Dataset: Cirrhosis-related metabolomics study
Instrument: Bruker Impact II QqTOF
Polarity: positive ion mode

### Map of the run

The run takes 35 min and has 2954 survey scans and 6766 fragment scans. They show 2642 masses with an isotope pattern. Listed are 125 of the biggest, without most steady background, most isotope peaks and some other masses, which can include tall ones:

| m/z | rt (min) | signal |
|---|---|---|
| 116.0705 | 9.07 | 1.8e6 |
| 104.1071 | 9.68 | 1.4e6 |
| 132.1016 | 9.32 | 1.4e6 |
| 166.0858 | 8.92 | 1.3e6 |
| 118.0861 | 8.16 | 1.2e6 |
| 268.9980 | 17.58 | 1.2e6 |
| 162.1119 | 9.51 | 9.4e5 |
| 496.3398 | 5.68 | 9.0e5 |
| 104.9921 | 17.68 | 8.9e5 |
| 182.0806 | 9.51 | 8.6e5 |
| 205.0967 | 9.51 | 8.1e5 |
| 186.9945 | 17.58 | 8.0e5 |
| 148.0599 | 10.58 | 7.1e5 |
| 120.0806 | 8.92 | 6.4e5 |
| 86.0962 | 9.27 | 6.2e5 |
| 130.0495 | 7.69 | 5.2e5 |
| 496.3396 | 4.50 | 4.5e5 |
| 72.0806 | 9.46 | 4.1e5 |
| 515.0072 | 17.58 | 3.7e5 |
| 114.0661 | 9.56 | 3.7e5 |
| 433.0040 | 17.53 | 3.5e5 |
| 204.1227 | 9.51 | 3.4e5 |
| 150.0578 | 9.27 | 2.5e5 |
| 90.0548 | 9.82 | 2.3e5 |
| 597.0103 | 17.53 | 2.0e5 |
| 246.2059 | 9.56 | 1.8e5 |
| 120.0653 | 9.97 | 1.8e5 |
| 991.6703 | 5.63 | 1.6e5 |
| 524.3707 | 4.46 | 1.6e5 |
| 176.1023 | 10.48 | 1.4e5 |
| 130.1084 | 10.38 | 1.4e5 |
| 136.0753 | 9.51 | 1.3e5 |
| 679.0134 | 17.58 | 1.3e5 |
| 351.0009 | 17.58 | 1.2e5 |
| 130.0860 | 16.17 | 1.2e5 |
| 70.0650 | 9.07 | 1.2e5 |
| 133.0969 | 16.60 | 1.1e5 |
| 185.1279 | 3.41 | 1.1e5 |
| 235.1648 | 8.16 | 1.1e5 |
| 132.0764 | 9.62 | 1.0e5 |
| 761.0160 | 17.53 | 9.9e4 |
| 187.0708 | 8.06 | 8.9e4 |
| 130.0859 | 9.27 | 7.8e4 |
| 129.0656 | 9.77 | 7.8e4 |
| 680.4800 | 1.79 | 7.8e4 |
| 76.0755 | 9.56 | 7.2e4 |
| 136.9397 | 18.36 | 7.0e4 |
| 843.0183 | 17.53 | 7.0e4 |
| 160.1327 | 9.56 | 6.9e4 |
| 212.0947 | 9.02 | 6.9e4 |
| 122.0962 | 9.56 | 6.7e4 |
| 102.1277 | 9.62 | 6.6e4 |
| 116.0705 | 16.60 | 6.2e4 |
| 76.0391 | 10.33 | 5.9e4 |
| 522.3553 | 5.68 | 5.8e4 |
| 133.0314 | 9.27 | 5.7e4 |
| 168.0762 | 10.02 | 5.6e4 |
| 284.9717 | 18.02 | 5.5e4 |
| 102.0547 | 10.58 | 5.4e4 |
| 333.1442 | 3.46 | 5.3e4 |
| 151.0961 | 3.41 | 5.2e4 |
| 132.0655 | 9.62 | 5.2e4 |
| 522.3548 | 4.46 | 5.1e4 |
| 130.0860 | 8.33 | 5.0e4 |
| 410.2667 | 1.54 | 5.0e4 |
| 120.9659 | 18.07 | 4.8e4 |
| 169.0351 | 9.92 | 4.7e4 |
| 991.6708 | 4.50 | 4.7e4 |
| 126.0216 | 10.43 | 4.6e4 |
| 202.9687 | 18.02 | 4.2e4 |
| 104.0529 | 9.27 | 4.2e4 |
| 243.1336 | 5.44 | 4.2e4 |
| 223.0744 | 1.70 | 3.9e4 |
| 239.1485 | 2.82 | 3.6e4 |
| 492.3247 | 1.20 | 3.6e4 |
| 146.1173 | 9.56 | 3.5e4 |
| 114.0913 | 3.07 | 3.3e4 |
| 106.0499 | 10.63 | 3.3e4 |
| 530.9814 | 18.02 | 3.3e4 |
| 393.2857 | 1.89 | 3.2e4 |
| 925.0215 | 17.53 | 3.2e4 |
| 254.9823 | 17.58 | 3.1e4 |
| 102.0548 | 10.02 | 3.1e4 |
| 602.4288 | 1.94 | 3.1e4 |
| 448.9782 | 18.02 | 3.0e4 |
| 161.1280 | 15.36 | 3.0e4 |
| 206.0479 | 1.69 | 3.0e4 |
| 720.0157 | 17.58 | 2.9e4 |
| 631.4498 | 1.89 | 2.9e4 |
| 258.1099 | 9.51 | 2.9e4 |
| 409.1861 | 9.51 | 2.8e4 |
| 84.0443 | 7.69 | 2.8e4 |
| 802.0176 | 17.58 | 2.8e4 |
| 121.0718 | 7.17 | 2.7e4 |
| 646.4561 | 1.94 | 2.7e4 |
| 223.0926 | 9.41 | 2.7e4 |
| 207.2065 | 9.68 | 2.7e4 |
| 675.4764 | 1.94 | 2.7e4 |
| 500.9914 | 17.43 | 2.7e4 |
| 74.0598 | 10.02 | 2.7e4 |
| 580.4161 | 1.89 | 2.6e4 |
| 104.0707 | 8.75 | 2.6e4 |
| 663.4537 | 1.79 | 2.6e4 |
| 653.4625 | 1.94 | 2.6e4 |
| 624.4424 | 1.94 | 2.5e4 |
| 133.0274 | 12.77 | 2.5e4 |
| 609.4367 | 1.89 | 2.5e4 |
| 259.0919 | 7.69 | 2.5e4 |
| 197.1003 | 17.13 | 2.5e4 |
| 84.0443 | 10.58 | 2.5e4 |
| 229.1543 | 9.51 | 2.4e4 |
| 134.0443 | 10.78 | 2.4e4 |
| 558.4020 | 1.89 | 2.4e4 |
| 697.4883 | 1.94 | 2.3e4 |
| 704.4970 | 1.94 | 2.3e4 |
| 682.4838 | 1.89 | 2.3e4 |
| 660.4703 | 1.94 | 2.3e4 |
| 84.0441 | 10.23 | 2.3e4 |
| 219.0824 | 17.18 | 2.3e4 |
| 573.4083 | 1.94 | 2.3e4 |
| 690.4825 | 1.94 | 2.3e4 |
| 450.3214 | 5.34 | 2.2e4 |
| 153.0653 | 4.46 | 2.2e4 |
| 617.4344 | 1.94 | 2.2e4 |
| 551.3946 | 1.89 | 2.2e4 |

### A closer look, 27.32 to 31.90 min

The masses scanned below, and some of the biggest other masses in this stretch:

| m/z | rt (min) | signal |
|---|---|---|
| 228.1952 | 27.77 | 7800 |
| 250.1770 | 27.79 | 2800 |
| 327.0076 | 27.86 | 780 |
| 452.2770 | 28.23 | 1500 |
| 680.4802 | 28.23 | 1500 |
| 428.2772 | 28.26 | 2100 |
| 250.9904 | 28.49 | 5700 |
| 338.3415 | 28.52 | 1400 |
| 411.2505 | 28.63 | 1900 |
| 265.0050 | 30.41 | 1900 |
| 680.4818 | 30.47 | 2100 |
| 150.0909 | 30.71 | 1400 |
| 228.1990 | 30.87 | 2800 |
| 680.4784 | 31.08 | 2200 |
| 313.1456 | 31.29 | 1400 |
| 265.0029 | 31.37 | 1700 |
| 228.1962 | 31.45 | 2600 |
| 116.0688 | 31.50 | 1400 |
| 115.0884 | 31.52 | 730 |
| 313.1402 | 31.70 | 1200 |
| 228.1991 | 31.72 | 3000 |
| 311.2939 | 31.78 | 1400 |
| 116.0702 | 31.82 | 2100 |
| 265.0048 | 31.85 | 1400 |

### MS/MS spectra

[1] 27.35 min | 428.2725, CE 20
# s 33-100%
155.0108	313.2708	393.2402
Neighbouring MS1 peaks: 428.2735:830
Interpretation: Likely the lipid LPA 16:0 (C19H39O7P, [M+NH4]+).
Annotated peaks: 393.2402 = C19H38O6P+ (loss of H2O + NH3)

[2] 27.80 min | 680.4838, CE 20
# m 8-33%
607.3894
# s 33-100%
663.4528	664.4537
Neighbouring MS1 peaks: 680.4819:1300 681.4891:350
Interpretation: Tentative composition C42H67NO4P+.
Annotated peaks: 663.4528 = C42H64O4P+ (loss of NH3) | 607.3894 = C38H56O4P+ (loss of C4H11N)

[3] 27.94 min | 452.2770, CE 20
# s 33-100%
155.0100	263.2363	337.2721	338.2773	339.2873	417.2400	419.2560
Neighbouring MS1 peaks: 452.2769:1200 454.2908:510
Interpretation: Tentative composition C21H43NO7P+.
Annotated peaks: 417.2400 = C21H38O6P+ (loss of H2O + NH3) | 263.2363 = C18H31O+ | 155.0100 = C3H8O5P+

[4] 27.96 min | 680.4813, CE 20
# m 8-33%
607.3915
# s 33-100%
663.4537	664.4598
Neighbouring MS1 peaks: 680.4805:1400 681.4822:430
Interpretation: [M+NH4]+ of C42H63O4P; best candidate, uncertain: Tris(2,4-di-tert-butylphenyl)phosphate, CC(C)(C)c1ccc(OP(=O)(Oc2ccc(C(C)(C)C)cc2C(C)(C)C)Oc2ccc(C(C)(C)C)cc2C(C)(C)C)c(C(C)(C)C)c1.
Chance of each structure for C42H63O4P [M+NH4]+: 51% Tris(2,4-di-tert-butylphenyl)phosphate, CC(C)(C)c1ccc(OP(=O)(Oc2ccc(C(C)(C)C)cc2C(C)(C)C)Oc2ccc(C(C)(C)C)cc2C(C)(C)C)c(C(C)(C)C)c1 | 49% other
Annotated peaks: 663.4537 = C42H64O4P+ (loss of NH3) | 607.3915 = C38H56O4P+ (loss of C4H11N)

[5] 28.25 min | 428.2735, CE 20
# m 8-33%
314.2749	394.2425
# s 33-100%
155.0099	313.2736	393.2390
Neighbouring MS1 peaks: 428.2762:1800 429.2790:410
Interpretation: The ion is C19H43NO7P+. This scan alone may not settle the call.

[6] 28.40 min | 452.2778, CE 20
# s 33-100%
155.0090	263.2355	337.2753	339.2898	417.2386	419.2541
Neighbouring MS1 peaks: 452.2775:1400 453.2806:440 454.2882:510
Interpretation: Tentative composition C21H43NO7P+.
Annotated peaks: 417.2386 = C21H38O6P+ (loss of H2O + NH3) | 263.2355 = C18H31O+ | 155.0090 = C3H8O5P+

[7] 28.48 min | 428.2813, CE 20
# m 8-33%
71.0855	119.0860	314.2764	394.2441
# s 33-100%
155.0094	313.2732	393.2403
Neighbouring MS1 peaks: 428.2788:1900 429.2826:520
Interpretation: The ion is C19H43NO7P+. Likely class: Glycerophospholipids.
Annotated peaks: 393.2403 = C19H38O6P+ (loss of H2O + NH3) | 155.0094 = C3H8O5P+ | 119.0860 = C9H11+ | 71.0855 = C5H11+

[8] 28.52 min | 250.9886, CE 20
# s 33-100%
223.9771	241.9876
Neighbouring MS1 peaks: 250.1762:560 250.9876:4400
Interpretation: Reads as inorganic or metal-containing ion.

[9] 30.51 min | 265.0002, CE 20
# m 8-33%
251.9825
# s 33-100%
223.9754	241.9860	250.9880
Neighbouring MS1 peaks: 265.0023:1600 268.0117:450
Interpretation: Reads as inorganic or metal-containing ion.

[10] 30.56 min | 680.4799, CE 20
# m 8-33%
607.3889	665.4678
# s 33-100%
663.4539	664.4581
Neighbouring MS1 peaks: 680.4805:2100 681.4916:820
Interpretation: [M+NH4]+ of C42H63O4P; best candidate, uncertain: Tris(2,4-di-tert-butylphenyl)phosphate, CC(C)(C)c1ccc(OP(=O)(Oc2ccc(C(C)(C)C)cc2C(C)(C)C)Oc2ccc(C(C)(C)C)cc2C(C)(C)C)c(C(C)(C)C)c1.
Chance of each structure for C42H63O4P [M+NH4]+: 51% Tris(2,4-di-tert-butylphenyl)phosphate, CC(C)(C)c1ccc(OP(=O)(Oc2ccc(C(C)(C)C)cc2C(C)(C)C)Oc2ccc(C(C)(C)C)cc2C(C)(C)C)c(C(C)(C)C)c1 | 49% other
Annotated peaks: 663.4539 = C42H64O4P+ (loss of NH3) | 607.3889 = C38H56O4P+ (loss of C4H11N)

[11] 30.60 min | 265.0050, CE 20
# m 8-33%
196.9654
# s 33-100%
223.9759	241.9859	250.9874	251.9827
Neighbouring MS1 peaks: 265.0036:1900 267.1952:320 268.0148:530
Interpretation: Reads as inorganic or metal-containing ion.

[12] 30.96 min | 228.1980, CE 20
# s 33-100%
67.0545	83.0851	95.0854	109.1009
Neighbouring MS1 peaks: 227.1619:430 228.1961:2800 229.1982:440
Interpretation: The ion is C13H26NO2+. This scan alone may not settle the call.
Annotated peaks: 109.1009 = C8H13+ (loss of C5H13NO2) | 95.0854 = C7H11+ (loss of C6H15NO2) | 83.0851 = C6H11+ (loss of C7H15NO2) | 67.0545 = C5H7+ (loss of C8H19NO2)

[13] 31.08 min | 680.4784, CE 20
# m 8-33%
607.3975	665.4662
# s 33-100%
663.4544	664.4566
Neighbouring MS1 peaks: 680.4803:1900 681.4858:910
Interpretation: [M+NH4]+ of C42H63O4P; a weak lead is Tris(2,4-di-tert-butylphenyl)phosphate, CC(C)(C)c1ccc(OP(=O)(Oc2ccc(C(C)(C)C)cc2C(C)(C)C)Oc2ccc(C(C)(C)C)cc2C(C)(C)C)c(C(C)(C)C)c1 or something close to it. The call may need more than this one scan.
Chance of each structure for C42H63O4P [M+NH4]+: 34% Tris(2,4-di-tert-butylphenyl)phosphate, CC(C)(C)c1ccc(OP(=O)(Oc2ccc(C(C)(C)C)cc2C(C)(C)C)Oc2ccc(C(C)(C)C)cc2C(C)(C)C)c(C(C)(C)C)c1 | 66% other
Annotated peaks: 663.4544 = C42H64O4P+ (loss of NH3) | 607.3975 = C38H56O4P+ (loss of C4H11N)

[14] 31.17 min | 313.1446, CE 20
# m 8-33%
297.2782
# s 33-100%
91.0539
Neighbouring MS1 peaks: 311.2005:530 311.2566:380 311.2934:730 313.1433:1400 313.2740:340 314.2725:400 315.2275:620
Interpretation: Likely Benzyl butyl phthalate, CCCCOC(=O)c1ccccc1C(=O)OCc1ccccc1 or a close isomer (C19H20O4, [M+H]+). Likely class: Benzene and substituted derivatives. This scan alone may not settle the call.
Annotated peaks: 91.0539 = C7H7+

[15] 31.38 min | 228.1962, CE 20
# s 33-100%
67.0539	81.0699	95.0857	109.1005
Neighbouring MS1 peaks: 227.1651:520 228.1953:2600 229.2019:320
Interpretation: The ion is C13H26NO2+. This scan alone may not settle the call.
Annotated peaks: 109.1005 = C8H13+ (loss of C5H13NO2) | 95.0857 = C7H11+ (loss of C6H15NO2) | 81.0699 = C6H9+ (loss of C7H17NO2) | 67.0539 = C5H7+ (loss of C8H19NO2)

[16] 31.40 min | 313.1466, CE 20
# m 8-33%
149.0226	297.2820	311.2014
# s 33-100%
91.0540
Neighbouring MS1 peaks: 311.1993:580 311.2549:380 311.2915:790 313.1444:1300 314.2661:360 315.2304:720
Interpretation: [M+H]+ of C19H20O4; a weak lead is Benzyl butyl phthalate, CCCCOC(=O)c1ccccc1C(=O)OCc1ccccc1 or something close to it.
Annotated peaks: 149.0226 = C8H5O3+ (loss of C11H16O) | 91.0540 = C7H7+

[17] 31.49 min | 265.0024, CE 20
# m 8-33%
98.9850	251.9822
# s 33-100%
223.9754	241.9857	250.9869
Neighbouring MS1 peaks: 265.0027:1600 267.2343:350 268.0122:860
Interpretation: Reads as inorganic or metal-containing ion.

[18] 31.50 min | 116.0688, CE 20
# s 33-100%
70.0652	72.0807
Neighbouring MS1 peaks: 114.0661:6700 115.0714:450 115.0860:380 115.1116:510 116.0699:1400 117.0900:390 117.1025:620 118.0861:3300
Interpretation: C5H10NO2+; most likely C5H9NO2 as [M+H]+. No structure assigned.
Chance of each structure for C5H9NO2 [M+H]+: 14% Proline, O=C(O)C1CCCN1 | 5% 3,5-dimethyl-1,3-oxazolidin-2-one, CC1CN(C)C(=O)O1 | 81% other
Annotated peaks: 72.0807 = C4H10N+ (loss of CO2) | 70.0652 = C4H8N+ (loss of CH2O2)

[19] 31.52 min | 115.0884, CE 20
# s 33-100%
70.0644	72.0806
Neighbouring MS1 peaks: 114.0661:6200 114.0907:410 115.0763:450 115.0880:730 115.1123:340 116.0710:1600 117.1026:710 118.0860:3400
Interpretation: C5H11N2O+; most likely C5H10N2O as [M+H]+. No structure assigned. The spectrum may be mixed.
Annotated peaks: 72.0806 = C4H10N+ (loss of HNCO) | 70.0644 = C4H8N+ (loss of CH3NO)

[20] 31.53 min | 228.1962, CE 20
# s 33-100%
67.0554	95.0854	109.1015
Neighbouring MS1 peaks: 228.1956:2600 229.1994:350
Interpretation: The ion is C13H26NO2+. This scan alone may not settle the call.
Annotated peaks: 109.1015 = C8H13+ (loss of C5H13NO2) | 95.0854 = C7H11+ (loss of C6H15NO2) | 67.0554 = C5H7+ (loss of C8H19NO2)

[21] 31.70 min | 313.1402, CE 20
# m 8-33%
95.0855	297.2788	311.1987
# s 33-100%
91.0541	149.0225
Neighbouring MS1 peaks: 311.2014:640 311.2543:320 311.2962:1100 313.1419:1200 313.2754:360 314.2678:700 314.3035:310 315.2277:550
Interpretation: Likely Benzyl butyl phthalate, CCCCOC(=O)c1ccccc1C(=O)OCc1ccccc1 or a close isomer (C19H20O4, [M+H]+). This scan alone may not settle the call.
Annotated peaks: 149.0225 = C8H5O3+ (loss of C11H16O) | 95.0855 = C7H11+ | 91.0541 = C7H7+

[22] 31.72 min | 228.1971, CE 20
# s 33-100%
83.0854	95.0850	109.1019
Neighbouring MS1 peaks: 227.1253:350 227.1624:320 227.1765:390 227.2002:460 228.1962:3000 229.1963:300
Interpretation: The ion is C13H26NO2+.
Annotated peaks: 109.1019 = C8H13+ (loss of C5H13NO2) | 95.0850 = C7H11+ (loss of C6H15NO2) | 83.0854 = C6H11+ (loss of C7H15NO2)

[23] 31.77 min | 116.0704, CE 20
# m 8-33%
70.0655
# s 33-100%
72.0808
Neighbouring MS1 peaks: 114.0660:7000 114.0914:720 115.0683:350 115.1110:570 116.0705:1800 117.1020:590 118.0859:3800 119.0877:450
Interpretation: [M+H]+ of C5H9NO2; best candidate, uncertain: Proline, O=C(O)C1CCCN1. This scan alone may not settle the call.
Chance of each structure for C5H9NO2 [M+H]+: 61% Proline, O=C(O)C1CCCN1 | 4% Allylglycine, C=CCC(N)C(=O)O | 35% other
Annotated peaks: 72.0808 = C4H10N+ (loss of CO2) | 70.0655 = C4H8N+ (loss of CH2O2)

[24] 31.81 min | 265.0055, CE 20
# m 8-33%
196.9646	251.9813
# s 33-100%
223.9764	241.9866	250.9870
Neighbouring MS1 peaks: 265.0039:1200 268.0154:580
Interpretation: Reads as inorganic or metal-containing ion.

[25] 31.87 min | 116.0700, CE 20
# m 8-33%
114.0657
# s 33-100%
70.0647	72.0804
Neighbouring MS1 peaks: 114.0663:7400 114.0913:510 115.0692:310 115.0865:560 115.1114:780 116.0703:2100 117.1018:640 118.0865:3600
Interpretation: C5H10NO2+; most likely C5H9NO2 as [M+H]+. No structure assigned.
Chance of each structure for C5H9NO2 [M+H]+: 5% cyclopropyl(methyl)carbamic acid, CN(C(=O)O)C1CC1 | 5% 4,4-dimethyl-1,3-oxazolidin-2-one, CC1(C)COC(=O)N1 | 3% butylidenecarbamic acid, CCCC=NC(=O)O | 87% other
Annotated peaks: 72.0804 = C4H10N+ (loss of CO2) | 70.0647 = C4H8N+ (loss of CH2O2)

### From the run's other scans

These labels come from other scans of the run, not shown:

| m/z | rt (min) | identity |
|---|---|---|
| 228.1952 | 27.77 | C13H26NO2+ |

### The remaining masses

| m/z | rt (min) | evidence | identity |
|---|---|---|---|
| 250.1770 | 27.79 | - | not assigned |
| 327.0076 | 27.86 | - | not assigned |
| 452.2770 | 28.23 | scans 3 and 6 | tentatively C21H43NO7P+ |
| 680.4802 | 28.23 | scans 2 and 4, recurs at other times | tentatively Tris(2,4-di-tert-butylphenyl)phosphate, C42H63O4P [M+NH4]+, usually a lab contaminant (perhaps background, or a peak's tail) |
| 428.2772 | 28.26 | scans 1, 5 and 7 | likely LPA 16:0, C19H39O7P [M+NH4]+ |
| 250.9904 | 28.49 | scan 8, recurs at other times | probably an inorganic or metal-containing ion (perhaps background, or a peak's tail) |
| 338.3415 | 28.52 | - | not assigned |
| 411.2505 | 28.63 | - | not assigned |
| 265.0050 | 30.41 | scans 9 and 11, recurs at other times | probably an inorganic or metal-containing ion (perhaps background, or a peak's tail) |
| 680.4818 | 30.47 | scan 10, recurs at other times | tentatively Tris(2,4-di-tert-butylphenyl)phosphate, C42H63O4P [M+NH4]+, usually a lab contaminant (perhaps background, or a peak's tail) |
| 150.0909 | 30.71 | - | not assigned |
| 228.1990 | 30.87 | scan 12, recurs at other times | probably C13H26NO2+ (perhaps background, or a peak's tail) |
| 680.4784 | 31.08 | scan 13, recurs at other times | tentatively Tris(2,4-di-tert-butylphenyl)phosphate or an isomer, C42H63O4P [M+NH4]+, usually a lab contaminant (perhaps background, or a peak's tail) |
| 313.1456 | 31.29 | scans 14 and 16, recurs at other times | likely Benzyl butyl phthalate or an isomer, C19H20O4 [M+H]+, usually a lab contaminant (perhaps background, or a peak's tail) |
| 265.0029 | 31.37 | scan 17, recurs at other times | probably an inorganic or metal-containing ion (perhaps background, or a peak's tail) |
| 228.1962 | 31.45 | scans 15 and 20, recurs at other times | probably C13H26NO2+ (perhaps background, or a peak's tail) |
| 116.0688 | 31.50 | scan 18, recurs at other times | probably C5H9NO2 [M+H]+ (perhaps background, or a peak's tail) |
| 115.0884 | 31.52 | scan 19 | probably C5H10N2O [M+H]+ (the spectrum may be mixed) |
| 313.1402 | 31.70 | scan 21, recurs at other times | likely Benzyl butyl phthalate or an isomer, C19H20O4 [M+H]+, usually a lab contaminant (perhaps background, or a peak's tail) |
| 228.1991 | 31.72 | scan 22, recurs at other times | C13H26NO2+ (perhaps background, or a peak's tail) |
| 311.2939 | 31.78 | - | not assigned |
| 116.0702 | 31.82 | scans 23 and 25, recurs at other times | tentatively Proline, C5H9NO2 [M+H]+ (perhaps background, or a peak's tail) |
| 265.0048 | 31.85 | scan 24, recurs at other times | probably an inorganic or metal-containing ion (perhaps background, or a peak's tail) |